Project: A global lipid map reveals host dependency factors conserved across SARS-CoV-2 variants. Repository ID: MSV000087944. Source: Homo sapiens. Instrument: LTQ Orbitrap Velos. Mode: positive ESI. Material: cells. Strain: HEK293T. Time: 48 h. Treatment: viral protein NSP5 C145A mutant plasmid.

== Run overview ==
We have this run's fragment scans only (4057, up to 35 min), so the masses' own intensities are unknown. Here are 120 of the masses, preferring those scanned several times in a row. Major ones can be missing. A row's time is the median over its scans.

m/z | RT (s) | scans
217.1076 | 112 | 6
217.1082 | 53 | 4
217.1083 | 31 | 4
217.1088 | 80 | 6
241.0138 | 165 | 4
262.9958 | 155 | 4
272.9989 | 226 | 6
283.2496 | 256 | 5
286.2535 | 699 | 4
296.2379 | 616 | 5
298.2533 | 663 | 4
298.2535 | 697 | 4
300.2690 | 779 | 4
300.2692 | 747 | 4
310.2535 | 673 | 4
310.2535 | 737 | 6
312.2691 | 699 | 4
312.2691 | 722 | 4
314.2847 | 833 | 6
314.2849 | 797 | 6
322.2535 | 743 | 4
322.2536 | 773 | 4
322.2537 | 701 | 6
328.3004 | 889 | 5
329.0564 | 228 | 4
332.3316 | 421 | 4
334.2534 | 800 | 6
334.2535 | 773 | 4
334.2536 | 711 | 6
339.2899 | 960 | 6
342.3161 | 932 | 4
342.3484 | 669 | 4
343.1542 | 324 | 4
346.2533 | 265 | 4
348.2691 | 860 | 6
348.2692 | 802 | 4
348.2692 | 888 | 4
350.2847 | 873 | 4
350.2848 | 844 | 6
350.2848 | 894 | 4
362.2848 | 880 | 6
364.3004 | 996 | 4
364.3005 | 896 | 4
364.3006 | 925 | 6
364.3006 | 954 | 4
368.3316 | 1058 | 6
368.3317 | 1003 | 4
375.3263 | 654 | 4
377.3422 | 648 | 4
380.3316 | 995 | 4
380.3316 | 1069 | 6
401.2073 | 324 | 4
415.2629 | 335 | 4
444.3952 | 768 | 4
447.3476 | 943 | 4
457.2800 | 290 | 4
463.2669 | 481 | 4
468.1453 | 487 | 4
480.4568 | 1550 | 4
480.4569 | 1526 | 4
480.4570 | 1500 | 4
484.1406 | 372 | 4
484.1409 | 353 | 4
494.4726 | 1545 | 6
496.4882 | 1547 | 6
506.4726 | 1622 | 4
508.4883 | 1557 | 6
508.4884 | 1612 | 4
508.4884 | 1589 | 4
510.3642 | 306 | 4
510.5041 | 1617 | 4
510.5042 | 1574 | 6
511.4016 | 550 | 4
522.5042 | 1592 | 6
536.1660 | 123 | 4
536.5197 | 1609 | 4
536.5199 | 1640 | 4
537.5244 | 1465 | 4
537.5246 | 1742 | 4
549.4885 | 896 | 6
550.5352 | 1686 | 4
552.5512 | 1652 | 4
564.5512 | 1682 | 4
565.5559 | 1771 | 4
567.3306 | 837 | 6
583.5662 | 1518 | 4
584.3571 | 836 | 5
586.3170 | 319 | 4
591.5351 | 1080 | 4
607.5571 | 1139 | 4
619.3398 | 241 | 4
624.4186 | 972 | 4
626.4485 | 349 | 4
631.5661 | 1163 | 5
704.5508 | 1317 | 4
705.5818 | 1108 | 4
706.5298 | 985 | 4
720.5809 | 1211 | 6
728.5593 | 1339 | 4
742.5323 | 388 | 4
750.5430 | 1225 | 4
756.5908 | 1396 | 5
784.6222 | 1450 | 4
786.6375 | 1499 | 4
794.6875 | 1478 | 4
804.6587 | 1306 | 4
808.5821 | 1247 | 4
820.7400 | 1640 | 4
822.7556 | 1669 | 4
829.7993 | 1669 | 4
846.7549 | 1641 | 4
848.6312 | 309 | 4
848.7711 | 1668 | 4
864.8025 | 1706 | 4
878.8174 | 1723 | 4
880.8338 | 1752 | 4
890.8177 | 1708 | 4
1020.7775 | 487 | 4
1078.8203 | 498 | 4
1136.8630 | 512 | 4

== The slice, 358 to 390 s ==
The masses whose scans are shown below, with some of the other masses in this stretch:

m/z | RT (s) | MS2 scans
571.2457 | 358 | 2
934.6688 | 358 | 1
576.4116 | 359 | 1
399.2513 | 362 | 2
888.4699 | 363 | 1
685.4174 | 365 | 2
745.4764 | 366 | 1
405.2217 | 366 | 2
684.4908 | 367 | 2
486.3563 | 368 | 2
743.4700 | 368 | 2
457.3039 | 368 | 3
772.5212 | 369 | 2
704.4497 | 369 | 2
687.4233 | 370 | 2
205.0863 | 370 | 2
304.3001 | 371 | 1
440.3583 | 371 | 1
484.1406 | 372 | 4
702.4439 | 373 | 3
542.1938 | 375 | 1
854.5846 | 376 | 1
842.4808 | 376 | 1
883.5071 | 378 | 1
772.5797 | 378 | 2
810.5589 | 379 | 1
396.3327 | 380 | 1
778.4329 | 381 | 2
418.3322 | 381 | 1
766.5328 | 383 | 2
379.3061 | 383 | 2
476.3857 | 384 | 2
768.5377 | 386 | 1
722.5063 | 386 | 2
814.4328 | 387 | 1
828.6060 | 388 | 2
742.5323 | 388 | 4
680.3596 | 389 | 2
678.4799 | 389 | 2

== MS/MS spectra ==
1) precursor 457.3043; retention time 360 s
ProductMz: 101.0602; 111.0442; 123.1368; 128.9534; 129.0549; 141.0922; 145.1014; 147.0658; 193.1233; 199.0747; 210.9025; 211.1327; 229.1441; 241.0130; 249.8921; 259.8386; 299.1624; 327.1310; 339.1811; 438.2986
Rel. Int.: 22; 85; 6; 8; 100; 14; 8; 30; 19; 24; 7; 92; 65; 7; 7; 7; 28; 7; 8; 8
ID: By mass alone: 145.1014 C11H13+, 129.0549 C6H9O3+, 111.0442 C6H7O2+, 101.0602 C5H9O2+. No confident formula. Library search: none.

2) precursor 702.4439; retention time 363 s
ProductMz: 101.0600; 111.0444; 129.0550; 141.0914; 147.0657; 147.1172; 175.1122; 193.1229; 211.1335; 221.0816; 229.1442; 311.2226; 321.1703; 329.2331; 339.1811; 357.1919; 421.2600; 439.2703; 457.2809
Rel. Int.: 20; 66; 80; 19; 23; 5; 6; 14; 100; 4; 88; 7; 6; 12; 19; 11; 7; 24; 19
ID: Ion C36H64NO12+, likely [M+NH4]+ of C36H60O12; structure open.
Peaks: 101.0600 C5H9O2+; 111.0444 C6H7O2+; 129.0550 C6H9O3+; 141.0914 C8H13O2+; 147.0657 C6H11O4+; 147.1172 C11H15+; 175.1122 C12H15O+; 193.1229 C12H17O2+; 211.1335 C12H19O3+; 221.0816 C12H13O4+; 229.1442 C12H21O4+; 311.2226 C18H31O4+; 321.1703 C18H25O5+; 329.2331 C18H33O5+; 339.1811 C18H27O6+; 357.1919 C18H29O7+; 421.2600 C24H37O6+; 439.2703 C24H39O7+; 457.2809 C24H41O8+

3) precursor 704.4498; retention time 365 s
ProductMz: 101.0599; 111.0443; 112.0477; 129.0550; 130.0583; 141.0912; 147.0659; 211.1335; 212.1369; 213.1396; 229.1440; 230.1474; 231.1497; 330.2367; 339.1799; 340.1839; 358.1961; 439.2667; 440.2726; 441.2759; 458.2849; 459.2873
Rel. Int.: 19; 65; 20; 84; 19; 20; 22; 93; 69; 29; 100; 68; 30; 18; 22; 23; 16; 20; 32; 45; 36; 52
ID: Tentative composition C36H64NO12+. What was isolated is the M+2 isotope of that ion.

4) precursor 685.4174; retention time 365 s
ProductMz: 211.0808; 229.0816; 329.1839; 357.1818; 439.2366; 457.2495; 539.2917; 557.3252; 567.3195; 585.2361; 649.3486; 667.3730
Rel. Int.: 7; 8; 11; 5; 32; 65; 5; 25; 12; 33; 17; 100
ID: Tentative composition C36H61O12+. A better scan would help confirm this. Much of the strong signal is not assigned to this ion.

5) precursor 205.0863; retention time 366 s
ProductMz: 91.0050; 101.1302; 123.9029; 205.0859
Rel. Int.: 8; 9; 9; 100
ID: Tentative composition C12H13O3+. A better scan would help confirm this.

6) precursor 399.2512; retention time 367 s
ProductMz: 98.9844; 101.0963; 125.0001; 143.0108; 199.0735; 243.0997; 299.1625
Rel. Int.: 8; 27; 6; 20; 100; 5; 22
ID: Neutral formula C18H39O7P ([M+H]+); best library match Tri(butoxyethyl)phosphate, SMILES CCCCOCCOP(=O)(OCCOCCCC)OCCOCCCC.
Peaks: 98.9844 H4O4P+; 101.0963 C6H13O+ from *CCOCCCC; 125.0001 C2H6O4P+; 143.0108 C2H8O5P+; 199.0735 C6H16O5P+; 243.0997 C8H20O6P+; 299.1625 C12H28O6P+ from *OP(=O)(OCCOCCCC)OCCOCCCC

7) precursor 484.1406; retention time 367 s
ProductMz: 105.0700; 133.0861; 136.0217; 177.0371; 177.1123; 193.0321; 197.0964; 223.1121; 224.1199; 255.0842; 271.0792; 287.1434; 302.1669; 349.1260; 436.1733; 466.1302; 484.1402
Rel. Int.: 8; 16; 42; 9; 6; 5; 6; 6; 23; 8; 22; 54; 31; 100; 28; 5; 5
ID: By mass alone: 133.0861 C6H13O3+, 105.0700 C8H9+. Commonly read as 133.0861 (polyethylene glycol unit), though other structures fit. Formula candidates: C23H27NNaO7S+ 0.49. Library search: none.

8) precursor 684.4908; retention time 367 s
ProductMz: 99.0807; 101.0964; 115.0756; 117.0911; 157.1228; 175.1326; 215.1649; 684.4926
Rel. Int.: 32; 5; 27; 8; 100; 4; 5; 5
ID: By mass alone: 157.1228 C9H17O2+, 117.0911 C6H13O2+, 115.0756 C6H11O2+, 101.0964 C6H13O+, 99.0807 C6H11O+. No confident formula. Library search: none.

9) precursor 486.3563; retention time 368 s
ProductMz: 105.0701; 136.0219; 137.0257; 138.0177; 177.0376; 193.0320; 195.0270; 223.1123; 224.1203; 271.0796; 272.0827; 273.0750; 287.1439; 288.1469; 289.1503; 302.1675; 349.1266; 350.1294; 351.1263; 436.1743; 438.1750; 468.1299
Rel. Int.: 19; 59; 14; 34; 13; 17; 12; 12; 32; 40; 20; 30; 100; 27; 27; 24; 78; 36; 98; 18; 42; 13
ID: By mass alone: 105.0701 C8H9+. No confident formula. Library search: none.

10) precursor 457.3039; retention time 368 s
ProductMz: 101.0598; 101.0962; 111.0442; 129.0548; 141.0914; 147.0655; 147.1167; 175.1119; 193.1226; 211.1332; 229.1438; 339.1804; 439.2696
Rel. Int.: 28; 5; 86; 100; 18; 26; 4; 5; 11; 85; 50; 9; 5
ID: By mass alone: 147.0655 C6H11O4+, 141.0914 C8H13O2+, 129.0548 C6H9O3+, 111.0442 C6H7O2+, 101.0598 C5H9O2+. Formula candidates: C20H46N2O7P+ 0.28. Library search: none.

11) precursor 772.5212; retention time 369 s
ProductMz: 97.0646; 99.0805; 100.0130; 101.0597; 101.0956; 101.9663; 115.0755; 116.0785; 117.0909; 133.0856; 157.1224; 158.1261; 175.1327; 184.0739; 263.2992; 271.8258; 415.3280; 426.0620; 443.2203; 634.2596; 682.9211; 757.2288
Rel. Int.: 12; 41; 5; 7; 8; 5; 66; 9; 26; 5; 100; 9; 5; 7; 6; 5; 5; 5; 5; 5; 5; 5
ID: By mass alone: 157.1224 C9H17O2+, 117.0909 C6H13O2+, 115.0755 C6H11O2+, 101.0597 C5H9O2+, 99.0805 C6H11O+. No confident formula. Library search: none.

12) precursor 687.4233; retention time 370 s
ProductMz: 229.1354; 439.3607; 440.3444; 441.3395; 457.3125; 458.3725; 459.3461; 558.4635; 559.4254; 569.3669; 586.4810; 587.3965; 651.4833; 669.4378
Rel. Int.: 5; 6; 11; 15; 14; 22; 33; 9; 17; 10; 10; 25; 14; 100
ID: Tentative composition C36H61O12+. What was isolated is the M+2 isotope of that ion.

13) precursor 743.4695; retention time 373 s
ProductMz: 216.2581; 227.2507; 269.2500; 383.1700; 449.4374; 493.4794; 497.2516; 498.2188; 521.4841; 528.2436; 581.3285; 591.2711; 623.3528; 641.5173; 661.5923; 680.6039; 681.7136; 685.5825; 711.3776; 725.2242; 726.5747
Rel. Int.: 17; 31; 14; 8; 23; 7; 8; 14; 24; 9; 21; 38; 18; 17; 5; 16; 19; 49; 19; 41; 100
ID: Tentative composition C38H67N2O12+. Another ion of the same compound would help confirm this. Much of the strong signal is not assigned to this ion.

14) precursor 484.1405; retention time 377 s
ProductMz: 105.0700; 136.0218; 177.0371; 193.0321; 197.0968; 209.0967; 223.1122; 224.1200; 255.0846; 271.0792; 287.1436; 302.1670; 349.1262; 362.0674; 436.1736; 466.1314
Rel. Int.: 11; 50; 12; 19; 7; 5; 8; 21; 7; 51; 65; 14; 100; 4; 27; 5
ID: Formula candidates: C23H27NNaO7S+ 0.53. Top candidate: [M+Na]+ of C23H27NO7S. If C23H27NNaO7S+: assigned product ions: 466.1314 C23H25NNaO6S+, 436.1736 C23H27NNaO6+, 362.0674 C15H17NNaO6S+, 136.0218 C7H6NS+, 105.0700 C8H9+. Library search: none.

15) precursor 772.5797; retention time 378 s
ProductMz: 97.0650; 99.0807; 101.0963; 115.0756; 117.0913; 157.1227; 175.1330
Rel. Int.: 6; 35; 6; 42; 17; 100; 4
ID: Tentative composition C39H82NO13+.
Peaks: 97.0650 C6H9O+; 99.0807 C6H11O+; 101.0963 C6H13O+; 115.0756 C6H11O2+; 117.0913 C6H13O2+; 157.1227 C9H17O2+; 175.1330 C9H19O3+
Structure candidates for C39H78O13 [M+NH4]+, most likely first: C=CCOCC(C)OCC(C)OCC(C)OCC(C)OCC(C)OCC(C)OCC(C)OCC(C)OCC(C)OCC(C)OCC(C)OCC(C)O (in silico) (0.09); C=CCOC(C)COC(C)COC(C)COC(C)COC(C)COC(C)COC(C)COC(C)COC(C)COC(C)COC(C)COC(C)CO (in silico) (0.04); something else (0.87)

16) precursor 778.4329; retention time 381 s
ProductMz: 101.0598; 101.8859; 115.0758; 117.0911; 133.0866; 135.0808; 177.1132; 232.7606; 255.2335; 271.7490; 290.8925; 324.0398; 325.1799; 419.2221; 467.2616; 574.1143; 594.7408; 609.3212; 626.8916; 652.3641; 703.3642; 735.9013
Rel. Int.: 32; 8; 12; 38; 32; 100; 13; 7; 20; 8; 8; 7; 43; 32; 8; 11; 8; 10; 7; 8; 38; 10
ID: Tentative composition C48H60NO8+. A better scan would help confirm this.
Peaks: 101.0598 C5H9O2+; 115.0758 C6H11O2+; 117.0911 C6H13O2+; 135.0808 C9H11O+; 325.1799 C21H25O3+; 419.2221 C27H31O4+; 609.3212 C39H45O6+; 652.3641 C41H50NO6+; 703.3642 C45H51O7+ (C3H9NO lost)

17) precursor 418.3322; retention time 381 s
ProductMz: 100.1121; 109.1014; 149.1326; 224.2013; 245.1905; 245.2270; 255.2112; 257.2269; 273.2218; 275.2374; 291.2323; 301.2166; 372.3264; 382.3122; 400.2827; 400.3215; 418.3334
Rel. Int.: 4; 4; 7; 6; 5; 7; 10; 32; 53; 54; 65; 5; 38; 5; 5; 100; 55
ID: The ion is C26H44NO3+.
Peaks: 100.1121 C6H14N+; 109.1014 C8H13+; 149.1326 C11H17+; 224.2013 C14H26NO+; 245.1905 C17H25O+; 245.2270 C18H29+; 255.2112 C19H27+; 257.2269 C19H29+; 273.2218 C19H29O+; 275.2374 C19H31O+; 291.2323 C19H31O2+; 301.2166 C20H29O2+; 372.3264 C25H42NO+ (CH2O2 lost); 382.3122 C26H40NO+ (2 H2O lost); 400.3215 C26H42NO2+ (H2O lost); 418.3334 C26H44NO3+ precursor

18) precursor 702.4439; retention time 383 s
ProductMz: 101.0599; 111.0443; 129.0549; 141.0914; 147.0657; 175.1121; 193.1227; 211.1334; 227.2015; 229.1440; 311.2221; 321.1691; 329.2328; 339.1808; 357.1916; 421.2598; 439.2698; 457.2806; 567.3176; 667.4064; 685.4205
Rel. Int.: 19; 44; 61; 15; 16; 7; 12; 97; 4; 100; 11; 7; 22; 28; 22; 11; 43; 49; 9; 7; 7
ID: Ion C36H64NO12+, likely [M+NH4]+ of C36H60O12; structure open.
Peaks: 101.0599 C5H9O2+; 111.0443 C6H7O2+; 129.0549 C6H9O3+; 141.0914 C8H13O2+; 147.0657 C6H11O4+; 175.1121 C12H15O+; 193.1227 C12H17O2+; 211.1334 C12H19O3+; 227.2015 C14H27O2+; 229.1440 C12H21O4+; 311.2221 C18H31O4+; 321.1691 C18H25O5+; 329.2328 C18H33O5+; 339.1808 C18H27O6+; 357.1916 C18H29O7+; 421.2598 C24H37O6+; 439.2698 C24H39O7+; 457.2806 C24H41O8+; 667.4064 C36H59O11+ (H2O + NH3 lost)

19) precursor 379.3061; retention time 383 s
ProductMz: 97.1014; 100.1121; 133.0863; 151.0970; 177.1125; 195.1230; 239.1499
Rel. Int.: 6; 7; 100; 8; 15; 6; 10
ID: Tentatively 2-[2-[2-[2-(2-decoxyethoxy)ethoxy]ethoxy]ethoxy]ethanol, CCCCCCCCCCOCCOCCOCCOCCOCCO or a related isomer (C20H42O6, [M+H]+).
Peaks: 97.1014 C7H13+; 133.0863 C6H13O3+; 151.0970 C6H15O4+; 177.1125 C8H17O4+; 195.1230 C8H19O5+; 239.1499 C10H23O6+

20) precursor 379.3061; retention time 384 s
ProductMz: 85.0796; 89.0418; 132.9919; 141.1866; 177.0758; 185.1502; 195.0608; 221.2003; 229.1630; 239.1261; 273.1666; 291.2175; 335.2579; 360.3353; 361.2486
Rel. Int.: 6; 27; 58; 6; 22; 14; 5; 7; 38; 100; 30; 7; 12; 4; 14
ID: The ion is C20H43O6+. A better scan would help confirm this. Much of the strong signal is not assigned to this ion.

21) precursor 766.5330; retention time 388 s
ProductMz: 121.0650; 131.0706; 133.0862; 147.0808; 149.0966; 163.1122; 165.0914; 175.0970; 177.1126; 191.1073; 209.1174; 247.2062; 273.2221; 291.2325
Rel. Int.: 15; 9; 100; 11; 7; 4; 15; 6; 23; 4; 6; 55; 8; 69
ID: Tentatively CCCCCCCCCc1ccc(OCCOCCOCCOCCOCCOCCOCCOCCOCCOCCOCCOCCO)cc1 or a related isomer (C39H72O13, [M+NH4]+).
Peaks: 121.0650 C8H9O+; 131.0706 C6H11O3+; 133.0862 C6H13O3+; 147.0808 C10H11O+; 149.0966 C10H13O+; 163.1122 C11H15O+; 165.0914 C10H13O2+; 175.0970 C8H15O4+; 177.1126 C8H17O4+; 191.1073 C12H15O2+; 209.1174 C12H17O3+; 247.2062 C17H27O+; 273.2221 C19H29O+; 291.2325 C19H31O2+
Structure candidates for C39H72O13 [M+NH4]+, most likely first: CCCCCCCCCc1ccc(OCCOCCOCCOCCOCCOCCOCCOCCOCCOCCOCCOCCO)cc1 (0.36); CCC(C)CCC(CC)c1ccc(OCCOCCOCCOCCOCCOCCOCCOCCOCCOCCOCCOCCO)cc1 (0.04); CCCCCCC(C)(C)c1ccc(OCCOCCOCCOCCOCCOCCOCCOCCOCCOCCOCCOCCO)cc1 (0.03); something else (0.57)

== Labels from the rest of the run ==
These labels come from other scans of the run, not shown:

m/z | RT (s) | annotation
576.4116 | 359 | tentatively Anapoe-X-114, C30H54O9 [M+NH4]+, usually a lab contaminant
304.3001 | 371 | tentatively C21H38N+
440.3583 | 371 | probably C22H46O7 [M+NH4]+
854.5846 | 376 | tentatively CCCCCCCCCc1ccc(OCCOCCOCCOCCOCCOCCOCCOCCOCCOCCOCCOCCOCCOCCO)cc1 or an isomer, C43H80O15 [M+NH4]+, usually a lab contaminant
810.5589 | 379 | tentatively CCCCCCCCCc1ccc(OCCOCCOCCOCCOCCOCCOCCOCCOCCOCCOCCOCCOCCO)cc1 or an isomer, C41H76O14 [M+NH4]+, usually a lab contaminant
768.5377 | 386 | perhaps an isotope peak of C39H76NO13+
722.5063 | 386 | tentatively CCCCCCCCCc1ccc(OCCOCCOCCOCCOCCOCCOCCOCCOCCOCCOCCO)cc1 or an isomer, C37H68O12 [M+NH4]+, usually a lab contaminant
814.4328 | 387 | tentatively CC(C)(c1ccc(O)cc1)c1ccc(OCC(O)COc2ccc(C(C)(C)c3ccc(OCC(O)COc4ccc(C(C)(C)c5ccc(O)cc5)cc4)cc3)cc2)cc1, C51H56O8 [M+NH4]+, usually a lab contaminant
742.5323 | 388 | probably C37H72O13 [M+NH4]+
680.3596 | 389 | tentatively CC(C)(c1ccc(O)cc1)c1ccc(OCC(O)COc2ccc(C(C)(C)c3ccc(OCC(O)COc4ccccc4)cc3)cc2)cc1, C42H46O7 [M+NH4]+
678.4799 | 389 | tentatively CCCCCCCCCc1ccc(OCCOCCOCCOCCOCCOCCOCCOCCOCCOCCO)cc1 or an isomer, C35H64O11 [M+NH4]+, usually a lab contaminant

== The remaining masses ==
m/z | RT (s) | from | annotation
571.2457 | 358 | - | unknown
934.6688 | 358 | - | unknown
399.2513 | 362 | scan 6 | putatively Tri(butoxyethyl)phosphate, C18H39O7P [M+H]+, usually a lab contaminant
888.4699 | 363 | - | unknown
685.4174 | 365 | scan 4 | tentatively C36H61O12+ (the spectrum may be mixed)
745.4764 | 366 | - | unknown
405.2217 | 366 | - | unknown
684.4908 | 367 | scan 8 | unknown
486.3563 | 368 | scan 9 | unknown
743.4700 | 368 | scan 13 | tentatively C38H67N2O12+ (the spectrum may be mixed)
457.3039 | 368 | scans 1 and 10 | unknown
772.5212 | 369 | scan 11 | unknown
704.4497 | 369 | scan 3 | perhaps an isotope peak of C36H64NO12+
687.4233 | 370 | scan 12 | perhaps an isotope peak of C36H61O12+
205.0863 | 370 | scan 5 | tentatively C12H13O3+
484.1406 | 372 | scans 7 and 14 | unknown
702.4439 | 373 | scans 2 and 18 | probably C36H60O12 [M+NH4]+
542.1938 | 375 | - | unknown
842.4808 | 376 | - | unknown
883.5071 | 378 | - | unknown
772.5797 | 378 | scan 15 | tentatively C39H82NO13+
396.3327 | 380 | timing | probably [M+NH4]+ of the molecule that gives 379.3061 (C20H42O6), usually a lab contaminant
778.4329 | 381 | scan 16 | tentatively C48H60NO8+
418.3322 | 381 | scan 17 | C26H44NO3+
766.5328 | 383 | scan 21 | tentatively CCCCCCCCCc1ccc(OCCOCCOCCOCCOCCOCCOCCOCCOCCOCCOCCOCCO)cc1 or an isomer, C39H72O13 [M+NH4]+, usually a lab contaminant
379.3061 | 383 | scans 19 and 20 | tentatively 2-[2-[2-[2-(2-decoxyethoxy)ethoxy]ethoxy]ethoxy]ethanol or an isomer, C20H42O6 [M+H]+, usually a lab contaminant
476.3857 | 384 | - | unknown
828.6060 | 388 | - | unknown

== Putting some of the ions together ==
- At 383 s, 2 masses probably come from one molecule, tentatively 2-[2-[2-[2-(2-decoxyethoxy)ethoxy]ethoxy]ethoxy]ethanol or an isomer (C20H42O6), usually a lab contaminant: 379.3061 [M+H]+ and 396.3327 [M+NH4]+.